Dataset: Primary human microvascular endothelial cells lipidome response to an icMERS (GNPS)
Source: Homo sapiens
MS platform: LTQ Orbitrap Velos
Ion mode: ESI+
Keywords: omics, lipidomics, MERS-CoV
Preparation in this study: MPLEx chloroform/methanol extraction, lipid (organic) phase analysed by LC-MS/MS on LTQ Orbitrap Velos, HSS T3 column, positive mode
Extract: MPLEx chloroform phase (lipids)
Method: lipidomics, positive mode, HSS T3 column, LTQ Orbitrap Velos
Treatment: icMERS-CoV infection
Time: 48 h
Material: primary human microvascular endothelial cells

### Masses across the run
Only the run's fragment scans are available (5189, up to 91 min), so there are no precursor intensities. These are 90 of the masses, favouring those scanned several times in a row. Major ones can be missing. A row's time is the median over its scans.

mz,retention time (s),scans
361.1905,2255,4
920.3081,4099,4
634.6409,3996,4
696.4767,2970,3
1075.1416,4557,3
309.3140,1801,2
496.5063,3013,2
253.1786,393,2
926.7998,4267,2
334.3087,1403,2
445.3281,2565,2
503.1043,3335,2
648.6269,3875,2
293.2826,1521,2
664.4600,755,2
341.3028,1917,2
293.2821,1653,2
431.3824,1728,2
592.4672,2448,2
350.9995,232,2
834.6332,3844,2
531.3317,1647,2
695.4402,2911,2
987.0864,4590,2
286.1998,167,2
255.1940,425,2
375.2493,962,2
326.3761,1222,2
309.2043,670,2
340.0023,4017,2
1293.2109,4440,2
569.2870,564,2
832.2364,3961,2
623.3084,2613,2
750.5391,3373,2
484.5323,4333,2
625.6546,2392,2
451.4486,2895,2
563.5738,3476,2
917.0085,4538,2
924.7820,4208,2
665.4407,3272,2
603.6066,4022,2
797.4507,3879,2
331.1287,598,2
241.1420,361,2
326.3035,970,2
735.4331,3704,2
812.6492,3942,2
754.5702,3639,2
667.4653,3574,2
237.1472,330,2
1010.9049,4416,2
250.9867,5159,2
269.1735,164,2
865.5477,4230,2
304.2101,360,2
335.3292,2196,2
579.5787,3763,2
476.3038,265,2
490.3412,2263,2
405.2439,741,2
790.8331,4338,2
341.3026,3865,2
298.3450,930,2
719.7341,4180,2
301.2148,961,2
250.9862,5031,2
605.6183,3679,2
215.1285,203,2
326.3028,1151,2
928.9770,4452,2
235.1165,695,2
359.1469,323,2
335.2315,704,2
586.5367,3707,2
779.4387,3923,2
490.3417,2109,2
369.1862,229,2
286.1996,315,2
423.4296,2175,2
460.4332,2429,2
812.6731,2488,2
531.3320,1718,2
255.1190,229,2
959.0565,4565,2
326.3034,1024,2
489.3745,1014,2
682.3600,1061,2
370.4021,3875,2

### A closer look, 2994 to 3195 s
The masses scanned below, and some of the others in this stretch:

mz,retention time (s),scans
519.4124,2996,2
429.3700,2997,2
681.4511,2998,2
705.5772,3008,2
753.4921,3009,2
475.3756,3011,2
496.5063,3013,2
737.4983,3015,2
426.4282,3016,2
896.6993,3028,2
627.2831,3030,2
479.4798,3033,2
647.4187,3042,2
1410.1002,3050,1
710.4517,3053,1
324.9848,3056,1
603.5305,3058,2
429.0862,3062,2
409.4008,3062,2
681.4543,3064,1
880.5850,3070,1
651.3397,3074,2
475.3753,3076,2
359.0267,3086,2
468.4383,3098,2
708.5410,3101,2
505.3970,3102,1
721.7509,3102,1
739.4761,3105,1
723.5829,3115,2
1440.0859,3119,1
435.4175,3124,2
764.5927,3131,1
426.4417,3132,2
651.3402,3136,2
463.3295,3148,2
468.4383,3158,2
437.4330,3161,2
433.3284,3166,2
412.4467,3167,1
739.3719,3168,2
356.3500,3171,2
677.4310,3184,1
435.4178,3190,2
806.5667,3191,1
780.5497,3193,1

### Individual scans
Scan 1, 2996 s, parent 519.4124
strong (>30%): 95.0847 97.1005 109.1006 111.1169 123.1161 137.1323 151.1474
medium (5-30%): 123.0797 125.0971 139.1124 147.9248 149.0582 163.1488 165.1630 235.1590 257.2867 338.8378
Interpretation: Low-mass fragments fit 151.1474 C11H19+, 123.1161 C9H15+, 109.1006 C8H13+, 97.1005 C7H13+, 95.0847 C7H11+. Formula: undetermined. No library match.

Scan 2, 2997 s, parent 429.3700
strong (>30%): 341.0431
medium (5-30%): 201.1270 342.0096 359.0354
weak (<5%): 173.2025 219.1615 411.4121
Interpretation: Likely siloxane background ion. A better scan would help confirm this. Confidence 0.93.

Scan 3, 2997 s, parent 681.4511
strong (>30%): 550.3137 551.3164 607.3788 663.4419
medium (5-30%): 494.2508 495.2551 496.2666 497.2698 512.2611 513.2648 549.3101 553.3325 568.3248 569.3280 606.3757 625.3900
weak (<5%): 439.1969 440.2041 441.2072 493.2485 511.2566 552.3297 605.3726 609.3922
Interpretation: Mass differences fit H2O to 663.4419. Formula candidates: C38H65O10+, score 0.63. The first would be C38H64O10 as [M+H]+. Under C38H65O10+: fragment formulas: 663.4419 C38H63O9+, 607.3788 C34H55O9+, 551.3164 C30H47O9+, 495.2551 C26H39O9+. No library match.

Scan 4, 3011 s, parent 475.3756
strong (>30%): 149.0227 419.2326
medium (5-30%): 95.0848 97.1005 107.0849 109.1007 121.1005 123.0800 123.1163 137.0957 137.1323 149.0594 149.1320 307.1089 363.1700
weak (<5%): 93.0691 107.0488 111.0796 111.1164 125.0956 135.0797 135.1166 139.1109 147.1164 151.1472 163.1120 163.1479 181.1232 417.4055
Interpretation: Fragment formulas: 149.0227 C8H5O3+, 123.1163 C9H15+. C30H51O4+; most likely C30H50O4 as [M+H]+. No structure assigned. Confidence 0.90. Class: Benzene and substituted derivatives.
Chance of each structure for C30H50O4 [M+H]+: Diundecyl phthalate, CCCCCCCCCCCOC(=O)c1ccccc1C(=O)OCCCCCCCCCCC (0.08) | 2-docosoxycarbonylbenzoic acid, CCCCCCCCCCCCCCCCCCCCCCOC(=O)c1ccccc1C(=O)O (0.06) | other (0.86)

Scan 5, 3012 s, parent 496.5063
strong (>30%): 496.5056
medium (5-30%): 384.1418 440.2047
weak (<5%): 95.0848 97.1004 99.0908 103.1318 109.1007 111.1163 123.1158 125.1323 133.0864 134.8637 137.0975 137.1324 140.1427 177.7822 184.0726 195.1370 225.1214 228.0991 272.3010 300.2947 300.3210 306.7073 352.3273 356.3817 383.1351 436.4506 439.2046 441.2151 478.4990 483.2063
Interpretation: Tentative composition C32H66NO2+. A better scan would help confirm this.

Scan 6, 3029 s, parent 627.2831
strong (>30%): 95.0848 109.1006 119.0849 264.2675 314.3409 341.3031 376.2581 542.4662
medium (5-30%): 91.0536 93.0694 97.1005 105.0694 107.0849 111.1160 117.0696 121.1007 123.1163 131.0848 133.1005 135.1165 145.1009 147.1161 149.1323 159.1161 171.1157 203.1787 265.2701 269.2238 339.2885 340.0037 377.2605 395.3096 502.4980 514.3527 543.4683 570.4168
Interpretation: Low-mass fragments fit 133.1005 C10H13+, 119.0849 C9H11+, 109.1006 C8H13+, 95.0848 C7H11+, 91.0536 C7H7+. Possible markers: 91.0536 (benzyl or tropylium). Formula: undetermined. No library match.

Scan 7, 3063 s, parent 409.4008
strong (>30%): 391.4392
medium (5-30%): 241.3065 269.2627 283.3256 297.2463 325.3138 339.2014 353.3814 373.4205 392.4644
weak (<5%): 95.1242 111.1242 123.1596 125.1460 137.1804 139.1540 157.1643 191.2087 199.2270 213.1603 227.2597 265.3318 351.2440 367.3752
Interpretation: The ion is C27H53O2+. A better scan would help confirm this. Some main peaks are unassigned, so the spectrum may be mixed.

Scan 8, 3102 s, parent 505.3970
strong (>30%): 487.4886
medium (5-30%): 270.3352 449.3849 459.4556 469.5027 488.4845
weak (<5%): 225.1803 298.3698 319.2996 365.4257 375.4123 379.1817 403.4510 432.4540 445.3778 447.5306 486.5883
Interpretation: Tentative composition C30H53N2O4+. A better scan would help confirm this.

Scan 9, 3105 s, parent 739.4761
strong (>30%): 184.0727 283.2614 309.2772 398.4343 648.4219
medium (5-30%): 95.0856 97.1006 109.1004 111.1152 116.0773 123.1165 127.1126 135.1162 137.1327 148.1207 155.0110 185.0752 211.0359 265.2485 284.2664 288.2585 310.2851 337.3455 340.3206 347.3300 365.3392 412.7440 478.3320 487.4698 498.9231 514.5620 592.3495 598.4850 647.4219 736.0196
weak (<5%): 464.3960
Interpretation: Low-mass fragments fit 135.1162 C10H15+, 123.1165 C9H15+, 109.1004 C8H13+, 97.1006 C7H13+, 95.0856 C7H11+. Formula: undetermined. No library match.

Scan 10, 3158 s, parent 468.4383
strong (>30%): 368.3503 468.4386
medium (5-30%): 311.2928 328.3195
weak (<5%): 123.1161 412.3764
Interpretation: Assigned product ions: 368.3503 C23H46NO2+, 328.3195 C20H42NO2+, 311.2928 C20H39O2+. [M+H]+ of C29H57NO3; a weak lead is CCCCCCCCCCCCCCCCCC(=O)OCCN1C(C)(C)CC(O)CC1(C)C or something close to it. Confidence 0.52.
Chance of each structure for C29H57NO3 [M+H]+: CCCCCCCCCCCCCCCCCC(=O)OCCN1C(C)(C)CC(O)CC1(C)C (0.43) | other (0.57)

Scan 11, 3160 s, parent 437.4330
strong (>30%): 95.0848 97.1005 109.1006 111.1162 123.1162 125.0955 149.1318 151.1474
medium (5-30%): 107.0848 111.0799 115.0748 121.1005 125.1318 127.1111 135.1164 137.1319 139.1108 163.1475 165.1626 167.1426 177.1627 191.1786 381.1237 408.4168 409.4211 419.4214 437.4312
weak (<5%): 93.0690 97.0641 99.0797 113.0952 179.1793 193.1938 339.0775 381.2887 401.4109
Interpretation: Assigned product ions: 149.1318 C11H17+, 109.1006 C8H13+. The ion is C29H57O2+. Confidence 0.96.

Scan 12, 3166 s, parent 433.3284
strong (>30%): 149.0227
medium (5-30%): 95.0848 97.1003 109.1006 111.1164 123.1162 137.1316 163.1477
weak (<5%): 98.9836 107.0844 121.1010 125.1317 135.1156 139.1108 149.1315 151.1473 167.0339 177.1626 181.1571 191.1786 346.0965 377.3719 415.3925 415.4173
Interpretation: Assigned product ions: 149.0227 C8H5O3+, 123.1162 C9H15+. The ion is C27H45O4+. Confidence 0.95. Class: Benzene and substituted derivatives.

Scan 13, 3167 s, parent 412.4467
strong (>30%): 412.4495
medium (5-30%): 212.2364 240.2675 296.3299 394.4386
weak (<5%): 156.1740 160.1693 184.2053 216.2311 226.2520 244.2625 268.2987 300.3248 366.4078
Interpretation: C27H58NO+; most likely C27H57NO as [M+H]+. No structure assigned. Confidence 0.88.

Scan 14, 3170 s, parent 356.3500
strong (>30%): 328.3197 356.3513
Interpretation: The ion is C22H46NO2+. Confidence 0.99.

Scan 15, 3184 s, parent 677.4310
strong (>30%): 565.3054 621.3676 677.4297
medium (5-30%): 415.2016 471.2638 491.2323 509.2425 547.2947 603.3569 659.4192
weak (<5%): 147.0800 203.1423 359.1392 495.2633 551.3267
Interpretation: Mass differences fit H2O to 659.4192, C4H8 to 621.3676. Fragments: 659.4192 C42H60O4P+, 621.3676 C38H54O5P+, 565.3054 C34H46O5P+, 415.2016 C24H32O4P+. Tentative composition C42H62O5P+. Confidence 0.51.

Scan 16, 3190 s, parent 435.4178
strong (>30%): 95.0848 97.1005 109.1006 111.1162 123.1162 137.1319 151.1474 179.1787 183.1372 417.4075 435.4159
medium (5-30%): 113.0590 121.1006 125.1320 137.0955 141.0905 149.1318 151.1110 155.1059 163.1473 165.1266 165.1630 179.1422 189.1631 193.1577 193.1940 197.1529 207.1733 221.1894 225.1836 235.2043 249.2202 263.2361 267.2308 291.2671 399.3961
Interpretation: Assigned product ions: 137.1319 C10H17+, 109.1006 C8H13+. The ion is C29H55O2+. Confidence 0.93.

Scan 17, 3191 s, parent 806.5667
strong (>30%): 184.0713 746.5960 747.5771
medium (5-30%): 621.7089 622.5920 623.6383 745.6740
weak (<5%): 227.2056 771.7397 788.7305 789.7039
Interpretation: phosphatidylcholine; PC 38:6; C46H80NO8P; [M+H]+. Sum composition; the individual chains are not resolved.

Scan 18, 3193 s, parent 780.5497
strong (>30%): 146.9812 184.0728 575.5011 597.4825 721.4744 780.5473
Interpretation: Peaks explained: 721.4744 C39H71NaO8P+, 146.9812 C2H5NaO4P+. C42H80NNaO8P+; most likely C42H80NO8P as [M+Na]+. No structure assigned. Confidence 0.96. Class: Glycerophospholipids.

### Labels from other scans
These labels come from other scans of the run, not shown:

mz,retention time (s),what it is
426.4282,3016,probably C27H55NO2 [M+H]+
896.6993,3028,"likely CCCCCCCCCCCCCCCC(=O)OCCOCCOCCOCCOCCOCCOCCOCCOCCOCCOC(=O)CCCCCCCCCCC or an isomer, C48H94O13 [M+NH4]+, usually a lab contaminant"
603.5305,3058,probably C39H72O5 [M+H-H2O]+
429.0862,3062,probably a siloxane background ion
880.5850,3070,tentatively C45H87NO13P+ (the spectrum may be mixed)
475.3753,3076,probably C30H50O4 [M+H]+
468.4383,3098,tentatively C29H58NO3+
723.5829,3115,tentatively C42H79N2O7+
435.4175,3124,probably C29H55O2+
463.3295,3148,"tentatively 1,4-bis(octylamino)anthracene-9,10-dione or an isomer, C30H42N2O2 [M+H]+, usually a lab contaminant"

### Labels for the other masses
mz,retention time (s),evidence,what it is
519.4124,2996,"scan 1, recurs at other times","not assigned (perhaps background, or a peak's tail)"
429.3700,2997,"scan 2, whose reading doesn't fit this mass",not assigned
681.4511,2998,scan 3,not assigned
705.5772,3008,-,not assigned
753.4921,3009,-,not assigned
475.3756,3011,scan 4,probably C30H50O4 [M+H]+
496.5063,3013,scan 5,tentatively C32H66NO2+
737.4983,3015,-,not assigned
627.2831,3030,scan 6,not assigned
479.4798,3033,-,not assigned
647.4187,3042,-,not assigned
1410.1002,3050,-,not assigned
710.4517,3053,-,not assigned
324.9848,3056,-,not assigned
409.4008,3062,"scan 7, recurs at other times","probably C27H53O2+ (the spectrum may be mixed) (perhaps background, or a peak's tail)"
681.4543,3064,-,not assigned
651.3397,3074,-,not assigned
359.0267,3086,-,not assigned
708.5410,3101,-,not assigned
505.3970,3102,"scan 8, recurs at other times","tentatively C30H53N2O4+ (perhaps background, or a peak's tail)"
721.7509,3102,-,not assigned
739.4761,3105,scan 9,not assigned
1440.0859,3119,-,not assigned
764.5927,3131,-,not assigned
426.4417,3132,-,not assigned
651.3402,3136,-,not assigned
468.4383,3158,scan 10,"tentatively CCCCCCCCCCCCCCCCCC(=O)OCCN1C(C)(C)CC(O)CC1(C)C or an isomer, C29H57NO3 [M+H]+, usually a lab contaminant"
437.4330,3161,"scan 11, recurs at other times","C29H57O2+ (perhaps background, or a peak's tail)"
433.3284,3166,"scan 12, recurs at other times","C27H45O4+ (perhaps background, or a peak's tail)"
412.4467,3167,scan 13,probably C27H57NO [M+H]+
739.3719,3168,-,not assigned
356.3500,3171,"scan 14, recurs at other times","C22H46NO2+ (perhaps background, or a peak's tail)"
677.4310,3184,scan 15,tentatively C42H62O5P+
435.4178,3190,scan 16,C29H55O2+
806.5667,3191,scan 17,"PC 38:6, C46H80NO8P [M+H]+"
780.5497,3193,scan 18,probably C42H80NO8P [M+Na]+